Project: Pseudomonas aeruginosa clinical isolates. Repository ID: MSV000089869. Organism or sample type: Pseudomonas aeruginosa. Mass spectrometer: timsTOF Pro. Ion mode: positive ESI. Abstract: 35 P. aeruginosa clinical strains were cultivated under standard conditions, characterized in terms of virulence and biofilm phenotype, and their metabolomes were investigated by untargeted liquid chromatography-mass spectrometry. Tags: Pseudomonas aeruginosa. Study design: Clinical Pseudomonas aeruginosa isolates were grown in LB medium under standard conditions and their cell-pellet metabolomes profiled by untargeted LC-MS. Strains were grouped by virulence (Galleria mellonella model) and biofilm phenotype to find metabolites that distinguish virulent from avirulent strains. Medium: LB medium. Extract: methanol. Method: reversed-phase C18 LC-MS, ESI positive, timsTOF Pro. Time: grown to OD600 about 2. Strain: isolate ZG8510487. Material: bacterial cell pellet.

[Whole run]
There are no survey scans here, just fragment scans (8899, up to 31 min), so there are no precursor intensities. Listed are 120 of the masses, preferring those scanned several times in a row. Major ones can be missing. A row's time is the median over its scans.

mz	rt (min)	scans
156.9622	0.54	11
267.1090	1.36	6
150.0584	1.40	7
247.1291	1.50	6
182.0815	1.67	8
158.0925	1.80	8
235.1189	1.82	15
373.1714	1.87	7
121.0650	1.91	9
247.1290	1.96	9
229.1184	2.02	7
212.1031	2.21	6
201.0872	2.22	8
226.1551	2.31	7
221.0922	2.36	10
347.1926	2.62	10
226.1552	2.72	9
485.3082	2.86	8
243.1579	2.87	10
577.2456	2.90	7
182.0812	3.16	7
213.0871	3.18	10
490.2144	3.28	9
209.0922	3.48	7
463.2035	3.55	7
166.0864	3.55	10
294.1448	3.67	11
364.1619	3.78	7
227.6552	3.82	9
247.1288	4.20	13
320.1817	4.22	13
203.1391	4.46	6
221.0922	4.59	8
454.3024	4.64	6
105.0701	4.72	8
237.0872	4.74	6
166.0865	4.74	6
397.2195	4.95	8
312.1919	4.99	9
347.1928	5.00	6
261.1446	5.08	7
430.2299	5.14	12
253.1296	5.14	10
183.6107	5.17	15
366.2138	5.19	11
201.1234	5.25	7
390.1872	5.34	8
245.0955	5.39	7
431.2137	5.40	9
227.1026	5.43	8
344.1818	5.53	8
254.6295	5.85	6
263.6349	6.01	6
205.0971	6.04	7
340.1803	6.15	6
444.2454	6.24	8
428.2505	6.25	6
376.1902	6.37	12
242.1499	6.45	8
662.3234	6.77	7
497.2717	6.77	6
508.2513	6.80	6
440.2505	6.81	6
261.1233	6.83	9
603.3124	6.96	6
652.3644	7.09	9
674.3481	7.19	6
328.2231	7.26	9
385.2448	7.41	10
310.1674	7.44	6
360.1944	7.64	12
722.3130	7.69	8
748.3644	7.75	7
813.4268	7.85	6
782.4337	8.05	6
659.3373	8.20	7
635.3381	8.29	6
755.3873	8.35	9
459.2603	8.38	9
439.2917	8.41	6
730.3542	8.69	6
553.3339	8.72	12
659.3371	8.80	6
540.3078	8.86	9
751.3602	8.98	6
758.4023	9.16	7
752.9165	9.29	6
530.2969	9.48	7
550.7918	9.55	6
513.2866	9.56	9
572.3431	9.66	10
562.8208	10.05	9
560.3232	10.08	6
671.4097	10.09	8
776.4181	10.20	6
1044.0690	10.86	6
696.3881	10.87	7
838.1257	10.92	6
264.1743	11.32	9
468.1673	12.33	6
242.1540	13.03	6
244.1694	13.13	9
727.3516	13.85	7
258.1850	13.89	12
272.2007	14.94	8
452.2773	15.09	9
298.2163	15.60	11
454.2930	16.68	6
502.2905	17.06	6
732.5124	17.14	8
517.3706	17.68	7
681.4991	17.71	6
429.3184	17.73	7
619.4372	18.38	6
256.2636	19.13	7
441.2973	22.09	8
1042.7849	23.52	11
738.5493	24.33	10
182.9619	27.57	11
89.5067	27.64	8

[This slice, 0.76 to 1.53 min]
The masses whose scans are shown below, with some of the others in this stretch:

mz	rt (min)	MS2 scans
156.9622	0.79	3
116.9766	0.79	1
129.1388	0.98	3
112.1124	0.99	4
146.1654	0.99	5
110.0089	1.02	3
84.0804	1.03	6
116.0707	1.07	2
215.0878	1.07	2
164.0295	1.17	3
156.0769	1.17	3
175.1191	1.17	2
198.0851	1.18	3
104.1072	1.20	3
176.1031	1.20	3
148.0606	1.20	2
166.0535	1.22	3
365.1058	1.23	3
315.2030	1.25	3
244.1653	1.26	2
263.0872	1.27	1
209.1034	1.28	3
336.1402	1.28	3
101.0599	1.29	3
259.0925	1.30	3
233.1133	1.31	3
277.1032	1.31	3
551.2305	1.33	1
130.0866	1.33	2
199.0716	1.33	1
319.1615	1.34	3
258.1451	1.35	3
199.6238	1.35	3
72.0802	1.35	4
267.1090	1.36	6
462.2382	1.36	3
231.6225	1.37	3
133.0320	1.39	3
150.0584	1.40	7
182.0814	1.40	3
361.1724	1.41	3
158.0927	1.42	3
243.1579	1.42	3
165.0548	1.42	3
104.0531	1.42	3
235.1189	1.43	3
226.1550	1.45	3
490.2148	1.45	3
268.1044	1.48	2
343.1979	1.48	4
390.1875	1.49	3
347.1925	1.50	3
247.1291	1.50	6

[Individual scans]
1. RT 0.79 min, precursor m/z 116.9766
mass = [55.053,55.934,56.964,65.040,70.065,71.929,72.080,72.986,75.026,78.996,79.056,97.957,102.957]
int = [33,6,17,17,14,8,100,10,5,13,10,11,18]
No annotation.

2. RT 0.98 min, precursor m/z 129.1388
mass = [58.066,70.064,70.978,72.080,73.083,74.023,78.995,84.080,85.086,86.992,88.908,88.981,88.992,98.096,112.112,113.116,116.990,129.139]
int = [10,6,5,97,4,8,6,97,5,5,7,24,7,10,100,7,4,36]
Composition C7H17N2+; not identified further. (p = 1.00).
Structure candidates for C7H16N2 [M+H]+, most likely first:
- 0.38 3-pyrrolidin-1-ylpropan-1-amine, NCCCN1CCCC1
- 0.62 something else

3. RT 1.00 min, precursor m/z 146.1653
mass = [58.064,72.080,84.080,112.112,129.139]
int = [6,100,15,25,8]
Putatively spermidine (C7H19N3, [M+H]+): NCCCCNCCCN

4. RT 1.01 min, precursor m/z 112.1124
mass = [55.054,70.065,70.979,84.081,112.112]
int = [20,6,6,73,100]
Composition C7H14N+; not identified further. May be an in-source fragment. (p = 1.00)

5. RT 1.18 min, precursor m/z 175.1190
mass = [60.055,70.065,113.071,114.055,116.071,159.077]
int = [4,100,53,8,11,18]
Likely Arginine, NC(N)=NCCCC(N)C(=O)O (C6H14N4O2, [M+H]+). (p = 0.87).
Structure candidates for C6H14N4O2 [M+H]+, most likely first:
- 0.87 Arginine, NC(N)=NCCCC(N)C(=O)O
- 0.13 something else

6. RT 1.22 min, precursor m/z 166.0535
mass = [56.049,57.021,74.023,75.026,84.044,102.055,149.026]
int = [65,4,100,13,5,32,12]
[M+H]+ of Methionine sulfoxide (C5H11NO3S); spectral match. C[S+]([O-])CCC(N)C(=O)O

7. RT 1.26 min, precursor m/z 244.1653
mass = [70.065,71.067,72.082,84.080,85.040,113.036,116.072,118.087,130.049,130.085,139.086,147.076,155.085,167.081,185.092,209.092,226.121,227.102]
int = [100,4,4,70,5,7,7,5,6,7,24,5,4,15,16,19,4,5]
Composition C11H22N3O3+; not identified further. May be an in-source fragment. (p = 1.00)

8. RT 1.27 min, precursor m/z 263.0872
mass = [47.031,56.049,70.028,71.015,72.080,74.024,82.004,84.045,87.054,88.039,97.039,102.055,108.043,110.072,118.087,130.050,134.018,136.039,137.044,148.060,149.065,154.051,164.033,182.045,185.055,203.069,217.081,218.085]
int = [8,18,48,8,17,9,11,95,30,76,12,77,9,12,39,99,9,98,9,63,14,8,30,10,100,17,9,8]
Formula C9H14N2O7, ion [M+H]+. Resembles Asp-Glu (NC(CC(=O)O)C(O)=NC(CCC(=O)O)C(=O)O) but not peak for peak; possibly an isomer.

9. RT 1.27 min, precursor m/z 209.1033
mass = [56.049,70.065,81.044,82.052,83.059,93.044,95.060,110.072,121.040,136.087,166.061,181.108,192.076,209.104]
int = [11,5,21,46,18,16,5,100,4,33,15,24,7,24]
Ion C9H13N4O2+, likely [M+H]+ of C9H12N4O2; structure open. (p = 0.93). Class: Carboxylic acids and derivatives.
Structure candidates for C9H12N4O2 [M+H]+, most likely first:
- 0.15 3-(1H-imidazol-5-ylmethyl)-6-methylpiperazine-2,5-dione, CC1NC(=O)C(Cc2cnc[nH]2)NC1=O (in silico)
- 0.03 CC1N=C(C(N)Cc2cnc[nH]2)OC1=O (in silico)
- 0.82 something else

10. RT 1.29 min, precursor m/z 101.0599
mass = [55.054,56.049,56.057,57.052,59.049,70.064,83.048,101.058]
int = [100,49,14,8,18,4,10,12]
Ion C5H9O2+, likely [M+H]+ of C5H8O2; structure open. (p = 0.97).
Structure candidates for C5H8O2 [M+H]+, most likely first:
- 0.48 5-valerolactone, O=C1CCCCO1
- 0.05 4-pentenoic acid, C=CCCC(=O)O
- 0.05 Gamma-Valerolactone, CC1CCC(=O)O1
- 0.03 Glutaraldehyde, O=CCCCC=O
- 0.39 something else

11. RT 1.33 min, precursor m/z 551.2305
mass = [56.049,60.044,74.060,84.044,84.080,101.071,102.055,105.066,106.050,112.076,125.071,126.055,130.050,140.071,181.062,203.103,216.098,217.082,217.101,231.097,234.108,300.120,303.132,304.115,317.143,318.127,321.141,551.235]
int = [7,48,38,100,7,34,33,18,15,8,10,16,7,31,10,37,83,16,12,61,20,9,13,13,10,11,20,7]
Ion C20H35N6O12+, likely [M+H]+ of C20H34N6O12; structure open. (p = 0.99). Class: Carboxylic acids and derivatives.
Structure candidates for C20H34N6O12 [M+H]+, most likely first:
- 0.11 CC(O)C(N)C(=O)NC(CCC(=O)O)C(=O)NC(CO)C(=O)NC(CCC(N)=O)C(=O)NC(CO)C(=O)O (in silico)
- 0.89 something else

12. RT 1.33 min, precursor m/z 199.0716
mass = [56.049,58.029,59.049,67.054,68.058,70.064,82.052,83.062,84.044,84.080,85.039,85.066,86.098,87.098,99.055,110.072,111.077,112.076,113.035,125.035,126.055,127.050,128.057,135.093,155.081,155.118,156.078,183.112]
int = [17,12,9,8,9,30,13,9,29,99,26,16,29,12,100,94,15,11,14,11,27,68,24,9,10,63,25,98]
Tentative composition C8H11N2O4+. (p = 0.78)

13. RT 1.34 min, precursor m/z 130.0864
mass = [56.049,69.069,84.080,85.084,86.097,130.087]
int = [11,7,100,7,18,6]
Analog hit: N-Methylisoleucine | CCC(C)C(NC)C(=O)O | [M+H]+ | delta -16.0313 | -CH4. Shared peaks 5, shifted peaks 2. That gives C6H11NO2 ([M+H]+). Treat the relationship as a lead only.

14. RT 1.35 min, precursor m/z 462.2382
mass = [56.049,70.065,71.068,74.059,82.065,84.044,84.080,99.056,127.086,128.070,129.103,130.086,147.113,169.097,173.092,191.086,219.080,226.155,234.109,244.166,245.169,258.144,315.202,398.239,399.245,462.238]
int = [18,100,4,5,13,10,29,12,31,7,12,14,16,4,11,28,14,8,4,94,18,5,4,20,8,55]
Ion C19H36N5O6S+, likely [M+H]+ of C19H35N5O6S; structure open. (p = 0.94). Class: Polypeptides.
Structure candidates for C19H35N5O6S [M+H]+, most likely first:
- 0.13 CC(NC(=O)C(N)CCS(C)=O)C(=O)N1CCCC1C(=O)NC(CCCCN)C(=O)O (in silico)
- 0.87 something else

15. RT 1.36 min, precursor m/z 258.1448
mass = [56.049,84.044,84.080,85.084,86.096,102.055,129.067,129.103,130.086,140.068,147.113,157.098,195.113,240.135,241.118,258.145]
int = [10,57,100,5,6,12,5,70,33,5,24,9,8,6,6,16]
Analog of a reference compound (NC(CCCCNC(=O)CCC(N)C(=O)O)C(=O)O); mass difference -18.0106, -H2O. 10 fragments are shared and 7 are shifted. Ion formula C11H20N3O4+. The formula is firmer than the structure.

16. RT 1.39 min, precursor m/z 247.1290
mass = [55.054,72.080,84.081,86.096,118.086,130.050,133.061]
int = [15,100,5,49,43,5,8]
Mass differences fit C5H7NO3 to 118.086. Likely Val-Glu, CC(C)C(N)C(=O)NC(CCC(=O)O)C(=O)O or a close isomer (C10H18N2O5, [M+H]+). (p = 0.71)

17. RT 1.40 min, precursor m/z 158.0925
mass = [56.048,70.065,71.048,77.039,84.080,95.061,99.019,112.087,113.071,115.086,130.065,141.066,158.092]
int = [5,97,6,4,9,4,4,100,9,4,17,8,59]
Ion C6H12N3O2+, likely [M+H]+ of C6H11N3O2; structure open. (p = 0.96).
Structure candidates for C6H11N3O2 [M+H]+, most likely first:
- 0.30 2-amino-5-(cyanoamino)pentanoic acid, N#CNCCCC(N)C(=O)O
- 0.23 NC1=NCCCC(C(=O)O)N1
- 0.04 2-amino-2-(propyliminomethylimino)acetic acid, CCCN=CN=C(N)C(=O)O
- 0.43 something else

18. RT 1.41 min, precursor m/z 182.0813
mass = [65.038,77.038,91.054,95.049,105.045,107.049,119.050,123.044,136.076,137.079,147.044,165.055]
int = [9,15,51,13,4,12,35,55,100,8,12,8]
[M+H]+, C9H11NO3, NC(Cc1ccc(O)cc1)C(=O)O, Tyrosine [level 2]

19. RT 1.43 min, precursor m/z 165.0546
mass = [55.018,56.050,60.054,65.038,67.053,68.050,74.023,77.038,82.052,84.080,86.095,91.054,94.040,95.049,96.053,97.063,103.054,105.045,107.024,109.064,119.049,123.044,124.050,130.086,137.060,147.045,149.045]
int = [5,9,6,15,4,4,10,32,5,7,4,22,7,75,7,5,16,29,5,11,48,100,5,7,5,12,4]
Elutes with scan 18, and the two masses fit one molecule, C9H11NO3, as [M+H]+ there and [M+H-NH3]+ here. The ion is then C9H9O3+.

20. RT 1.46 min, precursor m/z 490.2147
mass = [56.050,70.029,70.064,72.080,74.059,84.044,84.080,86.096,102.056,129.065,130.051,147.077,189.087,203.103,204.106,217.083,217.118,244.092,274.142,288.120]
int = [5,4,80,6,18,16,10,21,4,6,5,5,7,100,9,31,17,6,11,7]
Ion C19H32N5O10+, likely [M+H]+ of C19H31N5O10; structure open. (p = 0.96)

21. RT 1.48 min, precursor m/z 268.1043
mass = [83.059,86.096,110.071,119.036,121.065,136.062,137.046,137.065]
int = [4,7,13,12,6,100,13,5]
Mass differences fit C5H8O4 to 136.062. Likely Adenosine, Nc1ncnc2c1ncn2C1OC(CO)C(O)C1O or a close isomer (C10H13N5O4, [M+H]+). (p = 0.80). Class: Purine nucleosides.
Structure candidates for C10H13N5O4 [M+H]+, most likely first:
- 0.40 Adenosine, Nc1ncnc2c1ncn2C1OC(CO)C(O)C1O
- 0.60 something else

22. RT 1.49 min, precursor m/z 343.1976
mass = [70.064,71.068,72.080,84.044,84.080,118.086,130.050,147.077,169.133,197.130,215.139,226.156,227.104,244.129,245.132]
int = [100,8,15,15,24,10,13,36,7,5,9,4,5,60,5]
[M+H]+ of C15H26N4O5; a weak lead is Val-Pro-Gln, CC(C)C(N)C(=O)N1CCCC1C(=O)NC(CCC(N)=O)C(=O)O or something close to it. (p = 0.52).
Structure candidates for C15H26N4O5 [M+H]+, most likely first:
- 0.40 Val-Pro-Gln, CC(C)C(N)C(=O)N1CCCC1C(=O)NC(CCC(N)=O)C(=O)O
- 0.60 something else

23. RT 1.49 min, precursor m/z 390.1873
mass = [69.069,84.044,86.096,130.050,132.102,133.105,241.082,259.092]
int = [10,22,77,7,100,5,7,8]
Ion C16H28N3O8+, likely [M+H]+ of C16H27N3O8; structure open. (p = 0.99).
Structure candidates for C16H27N3O8 [M+H]+, most likely first:
- 0.30 Glu-Glu-Ile, CCC(C)C(NC(=O)C(CCC(=O)O)NC(=O)C(N)CCC(=O)O)C(=O)O
- 0.10 Glu-Glu-Leu, CC(C)CC(NC(=O)C(CCC(=O)O)NC(=O)C(N)CCC(=O)O)C(=O)O
- 0.03 Glu-Ile-Glu, CCC(C)C(NC(=O)C(N)CCC(=O)O)C(=O)NC(CCC(=O)O)C(=O)O
- 0.57 something else

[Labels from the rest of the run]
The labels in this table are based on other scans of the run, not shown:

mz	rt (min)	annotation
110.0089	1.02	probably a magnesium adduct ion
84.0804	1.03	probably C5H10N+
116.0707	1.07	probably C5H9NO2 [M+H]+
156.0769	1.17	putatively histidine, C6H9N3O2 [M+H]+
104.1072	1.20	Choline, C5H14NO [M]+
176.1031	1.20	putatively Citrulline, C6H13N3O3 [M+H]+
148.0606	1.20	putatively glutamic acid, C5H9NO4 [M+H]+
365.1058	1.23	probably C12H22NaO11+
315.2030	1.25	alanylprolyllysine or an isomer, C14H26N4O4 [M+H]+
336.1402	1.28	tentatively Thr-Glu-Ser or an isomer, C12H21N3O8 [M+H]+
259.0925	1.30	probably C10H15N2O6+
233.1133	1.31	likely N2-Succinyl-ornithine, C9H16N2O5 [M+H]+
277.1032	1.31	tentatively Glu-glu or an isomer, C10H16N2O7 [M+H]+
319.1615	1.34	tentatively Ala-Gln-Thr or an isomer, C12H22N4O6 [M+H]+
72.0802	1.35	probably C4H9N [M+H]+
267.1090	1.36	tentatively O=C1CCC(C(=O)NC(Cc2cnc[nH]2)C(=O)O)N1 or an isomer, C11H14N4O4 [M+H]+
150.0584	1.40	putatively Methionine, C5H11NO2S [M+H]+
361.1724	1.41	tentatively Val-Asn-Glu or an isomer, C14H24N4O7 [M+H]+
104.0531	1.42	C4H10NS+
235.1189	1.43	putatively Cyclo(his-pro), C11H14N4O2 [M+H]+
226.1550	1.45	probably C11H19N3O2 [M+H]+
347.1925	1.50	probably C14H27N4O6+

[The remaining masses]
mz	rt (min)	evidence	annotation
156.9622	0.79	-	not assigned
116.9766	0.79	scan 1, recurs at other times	not assigned (perhaps background, or a peak's tail)
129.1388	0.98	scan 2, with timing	probably [M+H-NH3]+ of the molecule that gives 146.1654 (putatively spermidine)
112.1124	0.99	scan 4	C7H14N+
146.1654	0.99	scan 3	putatively spermidine, C7H19N3 [M+H]+
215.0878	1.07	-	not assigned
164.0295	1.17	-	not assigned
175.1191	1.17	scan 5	likely Arginine, C6H14N4O2 [M+H]+
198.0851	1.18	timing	probably [M+Na]+ of the molecule that gives 176.1031 (putatively Citrulline)
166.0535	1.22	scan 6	putatively Methionine sulfoxide, C5H11NO3S [M+H]+
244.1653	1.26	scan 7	C11H22N3O3+
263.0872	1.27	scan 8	tentatively Asp-Glu or an isomer, C9H14N2O7 [M+H]+
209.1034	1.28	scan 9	probably C9H12N4O2 [M+H]+
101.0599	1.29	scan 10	probably C5H8O2 [M+H]+
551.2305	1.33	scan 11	probably C20H34N6O12 [M+H]+
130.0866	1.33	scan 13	probably C6H11NO2 [M+H]+
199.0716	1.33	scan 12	tentatively C8H11N2O4+
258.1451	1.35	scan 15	C11H20N3O4+
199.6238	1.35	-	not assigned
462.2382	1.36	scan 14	probably C19H35N5O6S [M+H]+
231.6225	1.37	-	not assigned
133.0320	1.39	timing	probably [M+H-NH3]+ of the molecule that gives 150.0584 (putatively Methionine)
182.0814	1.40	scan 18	putatively Tyrosine, C9H11NO3 [M+H]+
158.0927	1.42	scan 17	probably C6H11N3O2 [M+H]+
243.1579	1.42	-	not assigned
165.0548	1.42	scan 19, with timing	probably [M+H-NH3]+ of the molecule that gives 182.0814 (putatively Tyrosine)
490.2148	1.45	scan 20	probably C19H31N5O10 [M+H]+
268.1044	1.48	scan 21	likely Adenosine or an isomer, C10H13N5O4 [M+H]+
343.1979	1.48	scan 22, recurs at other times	tentatively Val-Pro-Gln or an isomer, C15H26N4O5 [M+H]+ (perhaps background, or a peak's tail)
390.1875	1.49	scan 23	probably C16H27N3O8 [M+H]+
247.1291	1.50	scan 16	likely Val-Glu or an isomer, C10H18N2O5 [M+H]+

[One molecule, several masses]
- At 0.99 min, 2 masses probably come from one molecule, putatively spermidine (C7H19N3): 146.1654 [M+H]+ and 129.1388 [M+H-NH3]+.
- At 1.20 min, 2 masses probably come from one molecule, putatively Citrulline (C6H13N3O3): 176.1031 [M+H]+ and 198.0851 [M+Na]+.
- At 1.40 min, 2 masses probably come from one molecule, putatively Methionine (C5H11NO2S): 150.0584 [M+H]+ and 133.0320 [M+H-NH3]+.
- At 1.40 min, 2 masses probably come from one molecule, putatively Tyrosine (C9H11NO3): 182.0814 [M+H]+ and 165.0548 [M+H-NH3]+.